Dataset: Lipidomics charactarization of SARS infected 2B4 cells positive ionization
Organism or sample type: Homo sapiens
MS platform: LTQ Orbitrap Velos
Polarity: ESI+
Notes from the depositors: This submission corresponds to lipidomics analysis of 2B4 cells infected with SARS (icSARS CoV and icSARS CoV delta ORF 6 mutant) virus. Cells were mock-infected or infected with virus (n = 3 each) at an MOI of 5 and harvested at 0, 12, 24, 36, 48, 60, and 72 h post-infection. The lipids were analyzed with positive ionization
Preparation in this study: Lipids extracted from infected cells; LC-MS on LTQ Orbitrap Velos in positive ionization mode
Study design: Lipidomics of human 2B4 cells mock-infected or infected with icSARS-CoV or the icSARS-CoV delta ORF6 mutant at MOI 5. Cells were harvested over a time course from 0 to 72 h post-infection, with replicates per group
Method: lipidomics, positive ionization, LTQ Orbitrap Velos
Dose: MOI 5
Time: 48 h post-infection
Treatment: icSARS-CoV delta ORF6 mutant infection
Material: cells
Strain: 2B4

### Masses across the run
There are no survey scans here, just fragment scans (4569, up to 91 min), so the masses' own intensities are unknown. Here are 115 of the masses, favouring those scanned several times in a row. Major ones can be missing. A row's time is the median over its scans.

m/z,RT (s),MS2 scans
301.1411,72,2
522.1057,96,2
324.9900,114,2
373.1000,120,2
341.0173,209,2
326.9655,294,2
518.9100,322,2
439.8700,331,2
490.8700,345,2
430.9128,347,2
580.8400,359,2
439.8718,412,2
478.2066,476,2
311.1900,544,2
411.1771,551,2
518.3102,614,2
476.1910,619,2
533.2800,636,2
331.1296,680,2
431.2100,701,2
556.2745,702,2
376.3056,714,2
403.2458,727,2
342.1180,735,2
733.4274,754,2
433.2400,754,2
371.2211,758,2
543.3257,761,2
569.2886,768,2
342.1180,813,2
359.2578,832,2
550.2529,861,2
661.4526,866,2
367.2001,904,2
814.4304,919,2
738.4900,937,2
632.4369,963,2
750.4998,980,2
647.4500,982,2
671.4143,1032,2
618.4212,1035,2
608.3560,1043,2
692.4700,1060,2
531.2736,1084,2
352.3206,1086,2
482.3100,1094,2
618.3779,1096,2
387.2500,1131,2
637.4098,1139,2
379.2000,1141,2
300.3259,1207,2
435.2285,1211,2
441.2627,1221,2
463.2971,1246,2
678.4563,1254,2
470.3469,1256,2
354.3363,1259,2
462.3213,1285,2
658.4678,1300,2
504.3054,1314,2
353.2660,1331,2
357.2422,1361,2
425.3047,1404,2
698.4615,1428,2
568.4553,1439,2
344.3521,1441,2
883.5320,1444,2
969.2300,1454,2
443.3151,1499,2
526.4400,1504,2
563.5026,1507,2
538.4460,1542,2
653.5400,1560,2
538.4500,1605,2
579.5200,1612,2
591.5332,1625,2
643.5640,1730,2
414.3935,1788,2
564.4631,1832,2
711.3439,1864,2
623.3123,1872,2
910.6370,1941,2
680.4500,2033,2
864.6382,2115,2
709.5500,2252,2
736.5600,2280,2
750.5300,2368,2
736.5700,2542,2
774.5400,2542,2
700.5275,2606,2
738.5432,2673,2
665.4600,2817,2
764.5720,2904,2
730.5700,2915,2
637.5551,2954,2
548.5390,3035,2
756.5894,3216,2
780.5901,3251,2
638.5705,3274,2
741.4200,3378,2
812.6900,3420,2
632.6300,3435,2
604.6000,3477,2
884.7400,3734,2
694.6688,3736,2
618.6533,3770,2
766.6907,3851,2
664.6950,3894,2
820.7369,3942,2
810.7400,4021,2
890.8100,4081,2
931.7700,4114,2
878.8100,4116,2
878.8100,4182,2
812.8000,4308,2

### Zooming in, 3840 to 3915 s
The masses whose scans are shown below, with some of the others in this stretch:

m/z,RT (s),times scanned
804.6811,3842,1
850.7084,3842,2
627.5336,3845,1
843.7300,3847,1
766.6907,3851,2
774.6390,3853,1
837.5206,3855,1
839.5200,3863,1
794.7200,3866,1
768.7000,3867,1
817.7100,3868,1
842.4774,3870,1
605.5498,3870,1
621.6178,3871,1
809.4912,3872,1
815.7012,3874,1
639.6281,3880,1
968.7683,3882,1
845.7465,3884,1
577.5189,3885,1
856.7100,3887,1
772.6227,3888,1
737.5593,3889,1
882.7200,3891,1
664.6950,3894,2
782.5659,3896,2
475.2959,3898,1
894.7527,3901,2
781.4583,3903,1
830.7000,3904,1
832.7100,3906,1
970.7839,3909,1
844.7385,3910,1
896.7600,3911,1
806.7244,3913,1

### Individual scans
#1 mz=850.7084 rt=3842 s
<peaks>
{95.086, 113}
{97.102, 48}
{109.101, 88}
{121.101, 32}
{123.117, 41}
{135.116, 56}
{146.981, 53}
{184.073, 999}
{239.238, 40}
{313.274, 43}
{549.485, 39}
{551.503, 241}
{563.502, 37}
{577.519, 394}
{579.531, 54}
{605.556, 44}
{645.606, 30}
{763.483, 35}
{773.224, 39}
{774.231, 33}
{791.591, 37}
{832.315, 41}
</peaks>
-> Low-mass fragments fit 109.101 C8H13+, 95.086 C7H11+. No confident formula. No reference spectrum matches.

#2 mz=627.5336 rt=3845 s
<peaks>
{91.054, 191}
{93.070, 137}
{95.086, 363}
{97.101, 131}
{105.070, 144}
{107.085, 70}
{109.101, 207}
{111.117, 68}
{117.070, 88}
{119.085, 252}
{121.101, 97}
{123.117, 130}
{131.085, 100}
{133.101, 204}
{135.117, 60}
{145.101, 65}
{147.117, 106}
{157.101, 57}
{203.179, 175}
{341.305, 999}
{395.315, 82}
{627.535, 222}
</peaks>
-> C41H71O4+; most likely C41H72O5 as [M+H-H2O]+. No structure assigned. Class: Glycerolipids.
Peak assignments: 91.054 C7H7+ | 93.070 C7H9+ | 95.086 C7H11+ | 97.101 C7H13+ | 105.070 C8H9+ | 107.085 C8H11+ | 109.101 C8H13+ | 111.117 C8H15+ | 117.070 C9H9+ | 119.085 C9H11+ | 121.101 C9H13+ | 123.117 C9H15+ | 131.085 C10H11+ | 133.101 C10H13+ | 135.117 C10H15+ | 145.101 C11H13+ | 147.117 C11H15+ | 157.101 C12H13+ | 203.179 C15H23+ | 341.305 C21H41O3+ | 395.315 C24H43O4+ | 627.535 precursor

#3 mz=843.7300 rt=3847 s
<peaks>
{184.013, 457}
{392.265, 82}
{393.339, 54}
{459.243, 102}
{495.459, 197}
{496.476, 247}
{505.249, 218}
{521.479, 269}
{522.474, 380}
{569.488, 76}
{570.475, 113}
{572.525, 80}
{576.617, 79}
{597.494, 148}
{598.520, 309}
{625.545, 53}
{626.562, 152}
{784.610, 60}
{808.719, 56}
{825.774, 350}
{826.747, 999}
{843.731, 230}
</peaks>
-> Best ion formula, uncertain: C53H96NO6+. The selected precursor is its M+1 isotope peak.

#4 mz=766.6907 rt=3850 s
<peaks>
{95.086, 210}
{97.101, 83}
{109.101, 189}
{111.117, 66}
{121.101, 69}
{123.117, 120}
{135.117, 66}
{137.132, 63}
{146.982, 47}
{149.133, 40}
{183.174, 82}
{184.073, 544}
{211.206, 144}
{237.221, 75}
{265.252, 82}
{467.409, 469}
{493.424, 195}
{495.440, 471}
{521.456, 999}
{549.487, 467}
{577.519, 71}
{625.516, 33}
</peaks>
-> Level 3: TG 44:1 | C47H88O6 | [M+NH4]+.
Peak assignments: 95.086 C7H11+ | 97.101 C7H13+ | 109.101 C8H13+ | 111.117 C8H15+ | 121.101 C9H13+ | 123.117 C9H15+ | 135.117 C10H15+ | 137.132 C10H17+ | 183.174 C12H23O+ | 211.206 C14H27O+ | 237.221 C16H29O+ | 265.252 C18H33O+ | 467.409 C29H55O4+ | 493.424 C31H57O4+ | 495.440 C31H59O4+ | 521.456 C33H61O4+ | 549.487 C35H65O4+ | 577.519 C37H69O4+

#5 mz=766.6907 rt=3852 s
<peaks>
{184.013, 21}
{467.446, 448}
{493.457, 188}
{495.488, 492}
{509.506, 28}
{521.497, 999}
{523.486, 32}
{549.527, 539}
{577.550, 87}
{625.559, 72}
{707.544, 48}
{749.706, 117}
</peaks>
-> Best ion formula, uncertain: C47H92NO6+. This scan alone may not settle the call.

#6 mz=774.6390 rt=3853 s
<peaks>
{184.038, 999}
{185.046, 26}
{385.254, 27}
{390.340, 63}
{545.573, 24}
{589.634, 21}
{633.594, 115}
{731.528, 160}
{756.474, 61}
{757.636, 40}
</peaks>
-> Probably PC O-36:1, C44H88NO7P, as [M+H]+. This scan alone may not settle the call.
Peak assignments: 184.038 C4H11NO5P+ | 633.594 C38H82O4P+

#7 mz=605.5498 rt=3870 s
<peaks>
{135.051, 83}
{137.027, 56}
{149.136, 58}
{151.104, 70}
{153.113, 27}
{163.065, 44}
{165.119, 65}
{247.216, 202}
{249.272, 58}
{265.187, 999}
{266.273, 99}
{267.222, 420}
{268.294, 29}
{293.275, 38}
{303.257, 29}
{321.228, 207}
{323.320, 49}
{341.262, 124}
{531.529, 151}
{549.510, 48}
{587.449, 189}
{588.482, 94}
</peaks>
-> Best ion formula, uncertain: C39H73O4+. Some main peaks are unassigned, so the spectrum may be mixed.

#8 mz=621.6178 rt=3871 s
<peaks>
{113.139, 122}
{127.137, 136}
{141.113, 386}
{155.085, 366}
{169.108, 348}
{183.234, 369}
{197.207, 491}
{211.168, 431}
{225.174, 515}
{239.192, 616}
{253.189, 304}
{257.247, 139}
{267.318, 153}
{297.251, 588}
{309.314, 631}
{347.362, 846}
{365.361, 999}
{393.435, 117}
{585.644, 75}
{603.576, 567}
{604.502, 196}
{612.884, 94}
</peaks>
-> Best ion formula, uncertain: C41H81O3+. This scan alone may not settle the call. Some main peaks are unassigned, so the spectrum may be mixed.

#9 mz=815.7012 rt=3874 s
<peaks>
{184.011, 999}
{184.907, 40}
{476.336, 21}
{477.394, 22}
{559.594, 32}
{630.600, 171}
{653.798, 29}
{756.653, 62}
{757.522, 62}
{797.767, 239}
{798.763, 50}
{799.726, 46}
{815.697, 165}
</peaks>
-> Best ion formula, uncertain: C47H96N2O6P+. This scan alone may not settle the call.

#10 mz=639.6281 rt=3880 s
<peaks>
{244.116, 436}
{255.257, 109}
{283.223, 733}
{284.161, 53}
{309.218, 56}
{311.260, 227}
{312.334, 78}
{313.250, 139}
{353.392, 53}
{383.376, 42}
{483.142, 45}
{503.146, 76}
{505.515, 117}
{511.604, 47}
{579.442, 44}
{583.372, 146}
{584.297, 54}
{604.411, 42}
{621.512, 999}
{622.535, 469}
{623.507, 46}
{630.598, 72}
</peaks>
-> Best ion formula, uncertain: C41H83O4+. This scan alone may not settle the call. Some main peaks are unassigned, so the spectrum may be mixed.

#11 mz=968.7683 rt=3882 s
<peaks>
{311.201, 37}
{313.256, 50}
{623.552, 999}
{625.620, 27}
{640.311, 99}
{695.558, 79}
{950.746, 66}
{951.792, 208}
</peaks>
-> C63H102NO6+; most likely C63H98O6 as [M+NH4]+. No structure assigned. This scan alone may not settle the call.
Peak assignments: 623.552 C46H71+ | 695.558 C45H75O5+

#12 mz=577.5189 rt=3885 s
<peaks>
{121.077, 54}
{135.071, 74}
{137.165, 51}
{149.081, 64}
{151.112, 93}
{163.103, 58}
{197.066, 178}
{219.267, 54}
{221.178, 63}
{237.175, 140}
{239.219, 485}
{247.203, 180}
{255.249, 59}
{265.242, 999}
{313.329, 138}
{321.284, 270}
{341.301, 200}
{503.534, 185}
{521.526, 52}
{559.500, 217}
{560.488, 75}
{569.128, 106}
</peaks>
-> Best ion formula, uncertain: C37H69O4+. This scan alone may not settle the call. Some main peaks are unassigned, so the spectrum may be mixed.

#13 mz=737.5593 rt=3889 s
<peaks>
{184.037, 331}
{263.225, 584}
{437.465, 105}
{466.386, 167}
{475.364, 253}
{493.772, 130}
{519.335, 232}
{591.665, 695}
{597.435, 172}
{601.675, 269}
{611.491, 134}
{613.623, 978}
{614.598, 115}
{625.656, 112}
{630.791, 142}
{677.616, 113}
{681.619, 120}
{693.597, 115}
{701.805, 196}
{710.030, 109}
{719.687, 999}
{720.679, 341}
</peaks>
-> Best ion formula, uncertain: C42H78N2O6P+. This scan alone may not settle the call.

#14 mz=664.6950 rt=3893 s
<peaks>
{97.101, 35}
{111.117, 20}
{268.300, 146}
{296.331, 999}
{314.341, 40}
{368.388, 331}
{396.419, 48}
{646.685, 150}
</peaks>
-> Composition C44H90NO2+; not identified further.
Peak assignments: 268.300 C18H38N+ | 296.331 C20H42N+ | 314.341 C20H44NO+ | 368.388 C24H50NO+ | 396.419 C26H54NO+ | 646.685 C44H88NO+

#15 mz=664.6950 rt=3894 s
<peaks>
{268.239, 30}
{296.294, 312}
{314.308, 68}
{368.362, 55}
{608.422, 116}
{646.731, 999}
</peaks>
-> Best ion formula, uncertain: C44H90NO2+. Some main peaks are unassigned, so the spectrum may be mixed.

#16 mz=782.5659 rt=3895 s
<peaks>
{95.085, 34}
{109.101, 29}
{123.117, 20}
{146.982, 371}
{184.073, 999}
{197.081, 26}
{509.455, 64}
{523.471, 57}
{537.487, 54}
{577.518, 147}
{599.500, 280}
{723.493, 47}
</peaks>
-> Composition C42H82NNaO8P+; not identified further. Class: Glycerophospholipids.
Peak assignments: 146.982 C2H5NaO4P+ | 723.493 C39H73NaO8P+

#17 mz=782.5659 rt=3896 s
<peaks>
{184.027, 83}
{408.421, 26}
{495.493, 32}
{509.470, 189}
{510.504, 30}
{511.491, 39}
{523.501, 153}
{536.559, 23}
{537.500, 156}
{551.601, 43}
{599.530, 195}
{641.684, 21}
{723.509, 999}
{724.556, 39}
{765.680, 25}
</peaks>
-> Best ion formula, uncertain: C44H81NO8P+. This scan alone may not settle the call. Some main peaks are unassigned, so the spectrum may be mixed.

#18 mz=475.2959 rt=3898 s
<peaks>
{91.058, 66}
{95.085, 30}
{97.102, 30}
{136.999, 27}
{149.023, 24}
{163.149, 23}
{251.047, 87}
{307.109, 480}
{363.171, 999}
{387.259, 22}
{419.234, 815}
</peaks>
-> C28H44O4P+; most likely C28H43O4P as [M+H]+. No structure assigned. Class: Organic phosphoric acids and derivatives.
Peak assignments: 251.047 C12H12O4P+ | 307.109 C16H20O4P+ | 363.171 C20H28O4P+ | 419.234 C24H36O4P+
Structure candidates for C28H43O4P [M+H]+, most likely first: bis(2,4-ditert-butylphenyl) hydrogen phosphate, CC(C)(C)c1ccc(OP(=O)(O)Oc2ccc(C(C)(C)C)cc2C(C)(C)C)c(C(C)(C)C)c1 0.35 | something else 0.65

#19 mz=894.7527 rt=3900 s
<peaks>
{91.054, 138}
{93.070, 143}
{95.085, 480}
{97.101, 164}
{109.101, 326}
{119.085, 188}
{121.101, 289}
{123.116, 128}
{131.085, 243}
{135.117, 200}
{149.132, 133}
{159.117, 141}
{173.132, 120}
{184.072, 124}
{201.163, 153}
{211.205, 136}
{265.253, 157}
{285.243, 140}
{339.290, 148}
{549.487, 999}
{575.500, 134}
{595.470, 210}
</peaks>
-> Lipid: TG 54:7 (C57H96O6, [M+NH4]+).
Peak assignments: 91.054 C7H7+ | 93.070 C7H9+ | 95.085 C7H11+ | 97.101 C7H13+ | 109.101 C8H13+ | 119.085 C9H11+ | 121.101 C9H13+ | 123.116 C9H15+ | 131.085 C10H11+ | 135.117 C10H15+ | 149.132 C11H17+ | 159.117 C12H15+ | 173.132 C13H17+ | 201.163 C15H21+ | 211.205 C14H27O+ | 265.253 C18H33O+ | 285.243 C17H33O3+ | 339.290 C21H39O3+ | 549.487 C35H65O4+ | 595.470 C39H63O4+

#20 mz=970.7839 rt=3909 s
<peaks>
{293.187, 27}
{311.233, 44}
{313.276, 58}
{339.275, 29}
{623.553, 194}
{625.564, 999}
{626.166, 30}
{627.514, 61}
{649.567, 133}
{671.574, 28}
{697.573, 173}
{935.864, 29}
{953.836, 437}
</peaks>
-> Best ion formula, uncertain: C63H104NO6+. This scan alone may not settle the call.
Peak assignments: 623.553 C46H71+ | 627.514 C44H67O2+ | 649.567 C48H73+ | 697.573 C45H77O5+

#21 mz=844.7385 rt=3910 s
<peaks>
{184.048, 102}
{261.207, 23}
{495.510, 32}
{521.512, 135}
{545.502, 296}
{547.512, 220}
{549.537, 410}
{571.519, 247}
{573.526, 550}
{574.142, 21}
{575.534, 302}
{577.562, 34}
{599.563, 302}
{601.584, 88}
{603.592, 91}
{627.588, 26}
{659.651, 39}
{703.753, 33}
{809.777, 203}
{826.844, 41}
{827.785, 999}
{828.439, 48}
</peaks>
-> Best ion formula, uncertain: C53H98NO6+.

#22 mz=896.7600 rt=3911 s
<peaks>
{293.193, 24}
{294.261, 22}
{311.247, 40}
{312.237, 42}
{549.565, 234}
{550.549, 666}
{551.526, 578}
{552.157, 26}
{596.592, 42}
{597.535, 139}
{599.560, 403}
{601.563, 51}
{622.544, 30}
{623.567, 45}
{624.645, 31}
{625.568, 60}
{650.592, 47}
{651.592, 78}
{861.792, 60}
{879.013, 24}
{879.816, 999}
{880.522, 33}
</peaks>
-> Best ion formula, uncertain: C57H100NO6+. The selected precursor is its M+2 isotope peak.

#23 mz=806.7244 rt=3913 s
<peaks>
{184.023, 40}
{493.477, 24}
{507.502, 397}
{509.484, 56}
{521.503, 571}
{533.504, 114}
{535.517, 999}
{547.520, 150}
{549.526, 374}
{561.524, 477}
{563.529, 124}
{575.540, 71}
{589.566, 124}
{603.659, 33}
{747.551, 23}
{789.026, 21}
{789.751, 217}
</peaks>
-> Composition C50H96NO6+; not identified further. This scan alone may not settle the call.

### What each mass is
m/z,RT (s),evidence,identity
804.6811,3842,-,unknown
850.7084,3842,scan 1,unknown
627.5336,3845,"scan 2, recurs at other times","probably C41H72O5 [M+H-H2O]+ (perhaps background, or a peak's tail)"
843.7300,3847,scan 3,perhaps an isotope peak of C53H96NO6+
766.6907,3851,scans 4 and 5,"TG 44:1, C47H88O6 [M+NH4]+"
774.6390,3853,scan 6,"likely PC O-36:1, C44H88NO7P [M+H]+"
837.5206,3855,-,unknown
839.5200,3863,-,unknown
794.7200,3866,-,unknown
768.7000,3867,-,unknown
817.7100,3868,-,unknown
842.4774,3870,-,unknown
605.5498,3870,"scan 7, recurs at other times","tentatively C39H73O4+ (the spectrum may be mixed) (perhaps background, or a peak's tail)"
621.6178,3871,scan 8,tentatively C41H81O3+ (the spectrum may be mixed)
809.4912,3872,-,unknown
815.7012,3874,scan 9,tentatively C47H96N2O6P+
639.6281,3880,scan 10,tentatively C41H83O4+ (the spectrum may be mixed)
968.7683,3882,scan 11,probably C63H98O6 [M+NH4]+
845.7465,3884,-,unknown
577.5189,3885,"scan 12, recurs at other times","tentatively C37H69O4+ (the spectrum may be mixed) (perhaps background, or a peak's tail)"
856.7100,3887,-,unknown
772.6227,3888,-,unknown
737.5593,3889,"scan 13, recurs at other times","tentatively C42H78N2O6P+ (perhaps background, or a peak's tail)"
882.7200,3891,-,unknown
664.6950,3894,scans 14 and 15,C44H90NO2+
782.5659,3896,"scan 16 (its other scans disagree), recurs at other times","C42H82NNaO8P+ (perhaps background, or a peak's tail)"
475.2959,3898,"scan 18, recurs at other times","probably C28H43O4P [M+H]+ (perhaps background, or a peak's tail)"
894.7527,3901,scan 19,"TG 54:7, C57H96O6 [M+NH4]+"
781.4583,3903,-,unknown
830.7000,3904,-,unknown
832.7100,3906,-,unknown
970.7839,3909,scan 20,tentatively C63H104NO6+
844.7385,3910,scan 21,tentatively C53H98NO6+
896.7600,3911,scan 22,perhaps an isotope peak of C57H100NO6+
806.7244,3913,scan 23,probably C50H96NO6+